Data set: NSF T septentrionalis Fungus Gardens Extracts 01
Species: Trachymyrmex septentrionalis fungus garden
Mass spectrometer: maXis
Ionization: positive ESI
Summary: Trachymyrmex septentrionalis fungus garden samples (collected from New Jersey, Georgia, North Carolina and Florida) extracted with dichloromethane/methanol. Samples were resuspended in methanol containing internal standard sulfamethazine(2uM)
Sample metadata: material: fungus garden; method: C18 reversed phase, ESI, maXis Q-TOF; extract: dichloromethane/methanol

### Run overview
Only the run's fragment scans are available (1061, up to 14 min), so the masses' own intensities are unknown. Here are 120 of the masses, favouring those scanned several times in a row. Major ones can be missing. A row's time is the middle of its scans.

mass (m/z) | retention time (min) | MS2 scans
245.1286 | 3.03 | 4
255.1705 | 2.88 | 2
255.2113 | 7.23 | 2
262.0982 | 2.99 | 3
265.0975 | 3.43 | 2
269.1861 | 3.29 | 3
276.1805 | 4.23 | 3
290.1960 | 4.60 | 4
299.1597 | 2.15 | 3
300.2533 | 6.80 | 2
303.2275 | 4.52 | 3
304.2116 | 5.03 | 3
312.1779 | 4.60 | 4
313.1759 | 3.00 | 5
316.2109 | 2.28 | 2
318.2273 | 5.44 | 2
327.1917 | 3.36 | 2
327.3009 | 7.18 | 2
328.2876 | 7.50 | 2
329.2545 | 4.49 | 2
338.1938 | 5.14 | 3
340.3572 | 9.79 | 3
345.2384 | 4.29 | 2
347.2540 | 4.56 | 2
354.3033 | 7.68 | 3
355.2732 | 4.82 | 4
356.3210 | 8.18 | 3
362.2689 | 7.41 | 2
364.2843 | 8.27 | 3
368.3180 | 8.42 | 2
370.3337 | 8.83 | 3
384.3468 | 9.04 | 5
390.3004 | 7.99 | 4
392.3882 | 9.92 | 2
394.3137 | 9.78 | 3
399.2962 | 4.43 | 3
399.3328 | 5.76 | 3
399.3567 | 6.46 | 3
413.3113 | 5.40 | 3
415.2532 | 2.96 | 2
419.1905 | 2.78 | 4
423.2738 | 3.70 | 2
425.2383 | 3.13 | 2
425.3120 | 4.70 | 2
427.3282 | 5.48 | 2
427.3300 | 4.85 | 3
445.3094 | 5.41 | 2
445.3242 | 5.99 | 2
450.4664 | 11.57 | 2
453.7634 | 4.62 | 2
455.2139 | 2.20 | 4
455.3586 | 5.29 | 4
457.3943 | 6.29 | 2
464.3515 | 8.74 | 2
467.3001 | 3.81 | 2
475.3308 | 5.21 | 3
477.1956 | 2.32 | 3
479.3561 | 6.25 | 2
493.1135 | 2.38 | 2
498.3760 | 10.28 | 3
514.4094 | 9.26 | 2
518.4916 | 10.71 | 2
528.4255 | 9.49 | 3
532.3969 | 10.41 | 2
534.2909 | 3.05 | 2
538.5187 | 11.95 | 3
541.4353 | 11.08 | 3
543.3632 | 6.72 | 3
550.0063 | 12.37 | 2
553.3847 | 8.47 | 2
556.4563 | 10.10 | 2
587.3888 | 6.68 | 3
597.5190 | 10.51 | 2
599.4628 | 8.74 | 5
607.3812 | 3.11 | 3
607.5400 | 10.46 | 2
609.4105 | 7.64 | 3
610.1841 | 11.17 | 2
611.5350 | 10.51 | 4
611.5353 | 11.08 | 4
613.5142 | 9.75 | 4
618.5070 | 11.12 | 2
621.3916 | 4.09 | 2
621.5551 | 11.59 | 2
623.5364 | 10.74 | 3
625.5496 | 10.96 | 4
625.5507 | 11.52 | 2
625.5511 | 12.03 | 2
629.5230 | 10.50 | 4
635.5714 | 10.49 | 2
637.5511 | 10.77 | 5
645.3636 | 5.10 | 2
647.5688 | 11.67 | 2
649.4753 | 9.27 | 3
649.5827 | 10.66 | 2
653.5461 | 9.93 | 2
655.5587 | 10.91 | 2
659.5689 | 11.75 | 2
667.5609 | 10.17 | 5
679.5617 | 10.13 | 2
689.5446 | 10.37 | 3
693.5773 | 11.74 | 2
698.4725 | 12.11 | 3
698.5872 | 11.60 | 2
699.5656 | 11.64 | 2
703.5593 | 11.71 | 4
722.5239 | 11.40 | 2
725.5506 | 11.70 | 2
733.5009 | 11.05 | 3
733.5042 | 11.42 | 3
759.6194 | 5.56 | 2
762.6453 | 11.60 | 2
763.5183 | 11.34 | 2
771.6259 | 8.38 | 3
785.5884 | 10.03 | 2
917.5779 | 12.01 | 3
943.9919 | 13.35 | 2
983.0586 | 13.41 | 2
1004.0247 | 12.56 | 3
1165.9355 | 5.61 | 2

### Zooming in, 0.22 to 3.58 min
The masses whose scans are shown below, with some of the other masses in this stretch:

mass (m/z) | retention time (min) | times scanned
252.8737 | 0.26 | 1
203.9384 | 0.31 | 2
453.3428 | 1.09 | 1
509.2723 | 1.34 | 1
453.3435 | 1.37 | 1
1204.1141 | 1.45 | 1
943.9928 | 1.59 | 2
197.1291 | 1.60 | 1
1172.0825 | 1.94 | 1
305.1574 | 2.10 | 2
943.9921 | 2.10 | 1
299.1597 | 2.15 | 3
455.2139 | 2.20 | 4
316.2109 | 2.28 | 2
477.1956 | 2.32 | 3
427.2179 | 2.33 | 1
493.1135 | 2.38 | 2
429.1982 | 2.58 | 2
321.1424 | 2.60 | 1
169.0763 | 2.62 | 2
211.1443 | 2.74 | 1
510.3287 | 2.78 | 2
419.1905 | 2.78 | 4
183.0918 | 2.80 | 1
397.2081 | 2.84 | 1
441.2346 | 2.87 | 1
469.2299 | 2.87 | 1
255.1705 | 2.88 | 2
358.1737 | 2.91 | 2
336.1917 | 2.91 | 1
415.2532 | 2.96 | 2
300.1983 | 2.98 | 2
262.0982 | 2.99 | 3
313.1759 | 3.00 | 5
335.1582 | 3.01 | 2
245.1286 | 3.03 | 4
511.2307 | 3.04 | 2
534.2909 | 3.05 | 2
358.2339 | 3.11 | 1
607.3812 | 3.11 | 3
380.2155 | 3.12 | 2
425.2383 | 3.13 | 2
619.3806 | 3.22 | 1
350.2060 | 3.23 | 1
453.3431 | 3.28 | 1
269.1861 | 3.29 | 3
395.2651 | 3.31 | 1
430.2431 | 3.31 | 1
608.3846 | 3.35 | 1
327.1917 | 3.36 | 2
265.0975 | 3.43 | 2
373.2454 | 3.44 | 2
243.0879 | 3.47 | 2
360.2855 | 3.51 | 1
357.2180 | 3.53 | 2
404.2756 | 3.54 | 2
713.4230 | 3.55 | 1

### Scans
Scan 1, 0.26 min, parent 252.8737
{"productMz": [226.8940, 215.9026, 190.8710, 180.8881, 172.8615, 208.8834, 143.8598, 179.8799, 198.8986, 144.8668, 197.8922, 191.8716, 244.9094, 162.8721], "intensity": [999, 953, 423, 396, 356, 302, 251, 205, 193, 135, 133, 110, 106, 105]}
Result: Likely inorganic or metal-containing ion.

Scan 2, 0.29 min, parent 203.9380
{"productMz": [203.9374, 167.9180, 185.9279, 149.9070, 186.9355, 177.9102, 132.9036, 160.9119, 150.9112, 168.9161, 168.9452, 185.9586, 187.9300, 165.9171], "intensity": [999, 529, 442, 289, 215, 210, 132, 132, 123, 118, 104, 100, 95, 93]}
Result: Likely inorganic or metal-containing ion.

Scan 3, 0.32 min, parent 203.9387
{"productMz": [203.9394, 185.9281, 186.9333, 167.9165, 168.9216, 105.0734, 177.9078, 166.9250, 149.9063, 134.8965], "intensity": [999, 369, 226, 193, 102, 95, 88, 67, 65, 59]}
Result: Likely inorganic or metal-containing ion.

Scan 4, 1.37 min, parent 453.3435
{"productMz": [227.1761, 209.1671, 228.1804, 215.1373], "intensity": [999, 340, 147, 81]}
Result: Tentative composition C24H45N4O4+. A better scan would help confirm this.
Peaks: 227.1761 = C12H23N2O2+

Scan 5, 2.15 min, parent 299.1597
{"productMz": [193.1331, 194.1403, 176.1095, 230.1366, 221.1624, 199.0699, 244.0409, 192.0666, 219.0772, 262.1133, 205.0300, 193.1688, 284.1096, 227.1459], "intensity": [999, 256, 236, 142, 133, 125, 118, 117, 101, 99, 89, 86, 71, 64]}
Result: Formula candidates: C14H23N2O5+ 0.14. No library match.

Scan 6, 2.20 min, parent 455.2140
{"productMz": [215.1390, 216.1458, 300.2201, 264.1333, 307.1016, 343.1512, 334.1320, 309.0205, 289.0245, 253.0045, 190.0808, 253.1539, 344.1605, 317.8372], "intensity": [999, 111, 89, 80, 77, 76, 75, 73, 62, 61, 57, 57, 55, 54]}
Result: C20H31N4O8+; most likely C20H30N4O8 as [M+H]+. No structure assigned. A better scan would help confirm this.
Structure candidates for C20H30N4O8 [M+H]+, most likely first: CC(C)C(NC(=O)C1CCCN1C(=O)C(CCC(=O)O)NC(=O)C1CCC(=O)N1)C(=O)O (in silico) (0.14); other (0.86)
Peaks: 215.1390 = C10H19N2O3+; 253.1539 = C13H21N2O3+; 264.1333 = C13H18N3O3+; 343.1512 = C15H23N2O7+; 344.1605 = C18H22N3O4+

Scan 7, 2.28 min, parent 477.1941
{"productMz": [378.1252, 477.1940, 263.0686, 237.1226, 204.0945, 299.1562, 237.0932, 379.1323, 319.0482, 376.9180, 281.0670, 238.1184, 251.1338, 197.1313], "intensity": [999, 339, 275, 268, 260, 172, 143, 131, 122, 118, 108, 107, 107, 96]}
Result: Tentative composition C20H30N4NaO8+. This ion alone may not settle the call.
Peaks: 204.0945 = C5H15N3NaO4+; 237.1226 = C12H17N2O3+; 238.1184 = C11H16N3O3+; 251.1338 = C8H19N4O5+; 378.1252 = C15H21N3NaO7+; 477.1940 = C20H30N4NaO8+ precursor

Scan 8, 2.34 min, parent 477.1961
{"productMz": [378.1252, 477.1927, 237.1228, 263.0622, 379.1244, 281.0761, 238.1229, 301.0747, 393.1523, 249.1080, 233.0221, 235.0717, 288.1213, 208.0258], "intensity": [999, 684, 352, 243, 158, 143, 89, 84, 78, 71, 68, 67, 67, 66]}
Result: Tentative composition C20H30N4NaO8+. This ion alone may not settle the call.
Peaks: 237.1228 = C12H17N2O3+; 238.1229 = C16H16NO+; 249.1080 = C9H17N2O6+; 263.0622 = C7H11N4O7+; 281.0761 = C12H13N2O6+; 301.0747 = C8H14N4NaO7+; 378.1252 = C15H21N3NaO7+; 477.1927 = C20H30N4NaO8+ precursor

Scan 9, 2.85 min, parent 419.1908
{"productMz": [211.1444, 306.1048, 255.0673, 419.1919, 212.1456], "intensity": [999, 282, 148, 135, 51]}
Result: Tentative composition C18H28N4NaO6+. This ion alone may not settle the call.
Peaks: 211.1444 = C11H19N2O2+; 306.1048 = C12H17N3NaO5+; 419.1919 = C18H28N4NaO6+ precursor

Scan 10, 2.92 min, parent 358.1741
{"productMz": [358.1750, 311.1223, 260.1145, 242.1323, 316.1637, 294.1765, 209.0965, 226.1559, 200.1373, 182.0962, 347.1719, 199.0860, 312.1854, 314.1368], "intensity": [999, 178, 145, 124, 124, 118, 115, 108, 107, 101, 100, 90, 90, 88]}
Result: Mass differences fit C2H2O to 316.1637. Formula: undetermined. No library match.

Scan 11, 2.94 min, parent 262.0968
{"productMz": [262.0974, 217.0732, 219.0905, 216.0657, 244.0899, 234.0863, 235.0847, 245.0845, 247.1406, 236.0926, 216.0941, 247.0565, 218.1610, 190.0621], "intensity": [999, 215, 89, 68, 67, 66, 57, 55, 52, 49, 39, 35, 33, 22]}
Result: Composition C16H12N3O+; not identified further. A better scan would help confirm this.

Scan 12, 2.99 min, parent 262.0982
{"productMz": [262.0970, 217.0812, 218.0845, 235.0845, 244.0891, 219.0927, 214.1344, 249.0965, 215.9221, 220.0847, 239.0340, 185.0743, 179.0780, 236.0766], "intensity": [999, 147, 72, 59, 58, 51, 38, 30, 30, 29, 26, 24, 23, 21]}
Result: Tentative composition C16H12N3O+. A better scan would help confirm this.

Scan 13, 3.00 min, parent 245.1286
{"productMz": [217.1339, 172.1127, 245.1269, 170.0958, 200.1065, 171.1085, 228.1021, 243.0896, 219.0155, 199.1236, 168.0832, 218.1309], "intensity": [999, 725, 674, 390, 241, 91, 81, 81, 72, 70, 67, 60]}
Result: Composition C14H17N2O2+; not identified further.
Peaks: 170.0958 = C12H12N+; 172.1127 = C12H14N+; 199.1236 = C13H15N2+; 200.1065 = C13H14NO+; 217.1339 = C13H17N2O+; 228.1021 = C14H14NO2+; 245.1269 = C14H17N2O2+ precursor

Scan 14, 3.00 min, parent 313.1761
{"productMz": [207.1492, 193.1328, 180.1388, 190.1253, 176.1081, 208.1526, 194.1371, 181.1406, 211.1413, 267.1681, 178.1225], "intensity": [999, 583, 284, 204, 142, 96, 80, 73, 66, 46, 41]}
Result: Formula candidates: C15H25N2O5+ 0.86. The first would be C15H24N2O5 as [M+H]+. If C15H25N2O5+: assigned ions: 207.1492 C12H19N2O+, 193.1328 C11H17N2O+, 180.1388 C11H18NO+, 178.1225 C11H16NO+. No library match.

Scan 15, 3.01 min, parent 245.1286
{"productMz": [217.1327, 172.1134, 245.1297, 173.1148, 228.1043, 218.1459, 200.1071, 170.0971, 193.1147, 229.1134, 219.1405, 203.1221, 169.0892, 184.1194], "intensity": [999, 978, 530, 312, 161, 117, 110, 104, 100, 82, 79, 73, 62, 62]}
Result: Mass differences fit CO to 217.1327, CH3NO to 200.1071, C2H5NO2 to 170.0971. Formula: undetermined. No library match.

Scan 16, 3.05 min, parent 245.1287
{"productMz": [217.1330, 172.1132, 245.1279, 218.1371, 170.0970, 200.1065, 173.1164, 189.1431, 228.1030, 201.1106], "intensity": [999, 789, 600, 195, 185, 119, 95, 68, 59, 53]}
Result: Mass differences fit CO to 217.1330, CH3NO to 200.1065, C2H5NO2 to 170.0970. Formula: undetermined. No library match.

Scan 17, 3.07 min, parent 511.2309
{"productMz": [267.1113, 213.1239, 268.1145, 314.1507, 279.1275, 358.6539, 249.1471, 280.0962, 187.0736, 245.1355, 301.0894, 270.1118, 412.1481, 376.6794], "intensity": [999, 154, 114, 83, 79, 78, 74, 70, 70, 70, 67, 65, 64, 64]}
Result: Tentative composition C28H32N4NaO4+. This ion alone may not settle the call.
Peaks: 270.1118 = C16H16NO3+; 280.0962 = C17H14NO3+; 301.0894 = C12H14N4NaO4+

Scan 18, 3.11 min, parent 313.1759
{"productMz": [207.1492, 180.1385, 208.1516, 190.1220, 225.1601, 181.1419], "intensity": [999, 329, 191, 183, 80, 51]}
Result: Formula candidates: C15H25N2O5+ 0.27. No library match.

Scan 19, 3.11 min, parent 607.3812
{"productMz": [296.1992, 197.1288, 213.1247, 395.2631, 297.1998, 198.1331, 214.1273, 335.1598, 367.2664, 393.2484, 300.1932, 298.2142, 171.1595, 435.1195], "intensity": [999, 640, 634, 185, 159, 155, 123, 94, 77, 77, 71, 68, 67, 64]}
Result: Tentative composition C30H51N6O7+.
Structure candidates for C30H50N6O7 [M+H]+, most likely first: CC(C)C(NC(=O)C1CCCN1)C(=O)NC(C(=O)NC(C(=O)N1CCCC1C(=O)N1CCCC1C(=O)O)C(C)C)C(C)C (0.37); other (0.63)
Peaks: 171.1595 = C8H19N4+; 197.1288 = C10H17N2O2+; 335.1598 = C17H23N2O5+; 367.2664 = C14H35N6O5+; 393.2484 = C20H33N4O4+; 395.2631 = C20H35N4O4+

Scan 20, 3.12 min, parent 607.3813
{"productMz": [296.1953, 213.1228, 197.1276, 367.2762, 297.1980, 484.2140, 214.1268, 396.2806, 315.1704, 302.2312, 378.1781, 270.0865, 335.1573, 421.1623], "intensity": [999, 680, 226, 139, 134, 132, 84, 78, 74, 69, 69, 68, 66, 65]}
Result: [M+H]+ of C30H50N6O7; a weak lead is CC(C)C(NC(=O)C1CCCN1)C(=O)NC(C(=O)NC(C(=O)N1CCCC1C(=O)N1CCCC1C(=O)O)C(C)C)C(C)C or something close to it. Class: Polypeptides. A better scan would help confirm this.
Peaks: 197.1276 = C10H17N2O2+; 213.1228 = C10H17N2O3+; 270.0865 = C14H12N3O3+; 315.1704 = C18H23N2O3+; 335.1573 = C12H23N4O7+; 396.2806 = C16H38N5O6+

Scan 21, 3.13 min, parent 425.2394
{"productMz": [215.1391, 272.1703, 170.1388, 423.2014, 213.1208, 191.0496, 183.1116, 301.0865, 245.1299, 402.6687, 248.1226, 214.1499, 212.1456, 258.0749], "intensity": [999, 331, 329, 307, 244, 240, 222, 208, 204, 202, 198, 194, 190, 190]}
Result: Tentative composition C20H33N4O6+.

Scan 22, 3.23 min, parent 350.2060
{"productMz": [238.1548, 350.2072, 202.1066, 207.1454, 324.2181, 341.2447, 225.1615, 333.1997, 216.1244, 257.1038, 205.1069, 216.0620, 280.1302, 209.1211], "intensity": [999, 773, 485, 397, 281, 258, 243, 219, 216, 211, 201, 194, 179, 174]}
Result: Formula candidates: C18H28N3O4+ 0.19. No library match.

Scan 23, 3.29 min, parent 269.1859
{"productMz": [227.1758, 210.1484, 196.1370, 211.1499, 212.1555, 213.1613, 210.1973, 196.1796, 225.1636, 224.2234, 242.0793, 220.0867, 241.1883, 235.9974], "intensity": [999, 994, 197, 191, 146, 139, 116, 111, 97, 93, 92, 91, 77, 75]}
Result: C14H25N2O3+; most likely C14H24N2O3 as [M+H]+. No structure assigned. A better scan would help confirm this.
Peaks: 210.1484 = C12H20NO2+; 227.1758 = C12H23N2O2+

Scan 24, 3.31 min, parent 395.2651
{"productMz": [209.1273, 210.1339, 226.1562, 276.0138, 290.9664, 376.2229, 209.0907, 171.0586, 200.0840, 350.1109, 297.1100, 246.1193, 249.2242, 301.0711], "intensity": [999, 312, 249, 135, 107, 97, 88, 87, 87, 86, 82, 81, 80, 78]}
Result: Tentative composition C20H35N4O4+.
Peaks: 209.1273 = C11H17N2O2+

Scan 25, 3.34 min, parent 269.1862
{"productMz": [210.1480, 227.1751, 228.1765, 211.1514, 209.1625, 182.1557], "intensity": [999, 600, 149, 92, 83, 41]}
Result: Tentative composition C17H26NaO+. Possibly formed in the source. Some main peaks are unassigned, so the spectrum may be mixed.

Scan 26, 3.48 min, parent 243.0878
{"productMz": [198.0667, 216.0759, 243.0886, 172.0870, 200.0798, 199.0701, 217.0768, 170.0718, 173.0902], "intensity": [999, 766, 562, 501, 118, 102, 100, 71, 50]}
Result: Neutral formula C12H10N4O2 ([M+H]+); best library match lumichrome, SMILES Cc1cc2nc3[nH]c(=O)[nH]c(=O)c3nc2cc1C. Stereochemistry is not determined. Compound class: Pteridines and derivatives.
Peaks: 170.0718 = C10H8N3+; 172.0870 = C10H10N3+; 198.0667 = C11H8N3O+; 216.0759 = C11H10N3O2+; 243.0886 = C12H11N4O2+ precursor

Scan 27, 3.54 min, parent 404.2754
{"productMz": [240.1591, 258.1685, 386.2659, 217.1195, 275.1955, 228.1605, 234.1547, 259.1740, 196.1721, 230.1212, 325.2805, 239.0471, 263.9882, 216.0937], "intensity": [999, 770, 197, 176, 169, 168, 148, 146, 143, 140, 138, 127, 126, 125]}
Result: Mass differences fit H2O to 386.2659. Formula candidates: C19H38N3O6+ 0.34. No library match.

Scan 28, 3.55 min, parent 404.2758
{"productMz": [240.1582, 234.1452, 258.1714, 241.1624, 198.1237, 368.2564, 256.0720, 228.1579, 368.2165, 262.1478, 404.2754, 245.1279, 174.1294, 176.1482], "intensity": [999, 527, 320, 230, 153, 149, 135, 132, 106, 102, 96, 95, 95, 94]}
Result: Formula candidates: C19H38N3O6+ 0.18. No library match.

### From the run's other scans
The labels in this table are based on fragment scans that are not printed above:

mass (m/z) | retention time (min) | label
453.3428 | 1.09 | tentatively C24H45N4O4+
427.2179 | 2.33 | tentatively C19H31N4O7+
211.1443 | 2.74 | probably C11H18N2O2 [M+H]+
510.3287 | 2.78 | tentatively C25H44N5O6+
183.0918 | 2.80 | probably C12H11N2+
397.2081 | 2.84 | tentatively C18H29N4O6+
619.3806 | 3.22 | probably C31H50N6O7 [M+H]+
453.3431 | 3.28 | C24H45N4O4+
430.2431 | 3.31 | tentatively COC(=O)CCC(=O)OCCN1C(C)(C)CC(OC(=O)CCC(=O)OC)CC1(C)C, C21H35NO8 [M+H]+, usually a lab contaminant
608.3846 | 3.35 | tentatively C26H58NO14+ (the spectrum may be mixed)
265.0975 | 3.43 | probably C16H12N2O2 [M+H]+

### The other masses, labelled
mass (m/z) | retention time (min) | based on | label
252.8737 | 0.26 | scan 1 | probably an inorganic or metal-containing ion
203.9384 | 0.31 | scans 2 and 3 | probably an inorganic or metal-containing ion
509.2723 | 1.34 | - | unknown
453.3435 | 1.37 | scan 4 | tentatively C24H45N4O4+
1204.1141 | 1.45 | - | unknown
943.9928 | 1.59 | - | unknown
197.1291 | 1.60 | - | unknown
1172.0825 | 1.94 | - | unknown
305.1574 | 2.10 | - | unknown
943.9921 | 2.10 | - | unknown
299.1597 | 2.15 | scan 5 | unknown
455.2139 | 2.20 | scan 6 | probably C20H30N4O8 [M+H]+
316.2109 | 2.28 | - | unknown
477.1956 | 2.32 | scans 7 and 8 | tentatively C20H30N4NaO8+
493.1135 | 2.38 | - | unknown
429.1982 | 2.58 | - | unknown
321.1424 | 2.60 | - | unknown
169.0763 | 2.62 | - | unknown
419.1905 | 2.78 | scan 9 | tentatively C18H28N4NaO6+
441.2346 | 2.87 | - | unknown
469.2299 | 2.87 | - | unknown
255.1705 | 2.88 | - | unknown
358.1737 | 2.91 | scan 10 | unknown
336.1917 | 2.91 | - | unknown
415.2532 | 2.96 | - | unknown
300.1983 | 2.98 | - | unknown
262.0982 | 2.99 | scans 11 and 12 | probably C16H12N3O+
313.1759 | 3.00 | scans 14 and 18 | unknown
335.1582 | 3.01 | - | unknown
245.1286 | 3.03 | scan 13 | C14H17N2O2+
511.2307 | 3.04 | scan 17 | tentatively C28H32N4NaO4+
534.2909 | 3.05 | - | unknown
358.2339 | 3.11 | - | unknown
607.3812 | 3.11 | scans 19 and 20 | tentatively CC(C)C(NC(=O)C1CCCN1)C(=O)NC(C(=O)NC(C(=O)N1CCCC1C(=O)N1CCCC1C(=O)O)C(C)C)C(C)C or an isomer, C30H50N6O7 [M+H]+
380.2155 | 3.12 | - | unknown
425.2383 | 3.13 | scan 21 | tentatively C20H33N4O6+
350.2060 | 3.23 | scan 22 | unknown
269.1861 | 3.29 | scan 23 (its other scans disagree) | probably C14H24N2O3 [M+H]+
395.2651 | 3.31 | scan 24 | tentatively C20H35N4O4+
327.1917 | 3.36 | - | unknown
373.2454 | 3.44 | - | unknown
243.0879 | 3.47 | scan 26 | putatively lumichrome, C12H10N4O2 [M+H]+
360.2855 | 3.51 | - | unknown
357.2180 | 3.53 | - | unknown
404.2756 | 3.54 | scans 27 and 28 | unknown
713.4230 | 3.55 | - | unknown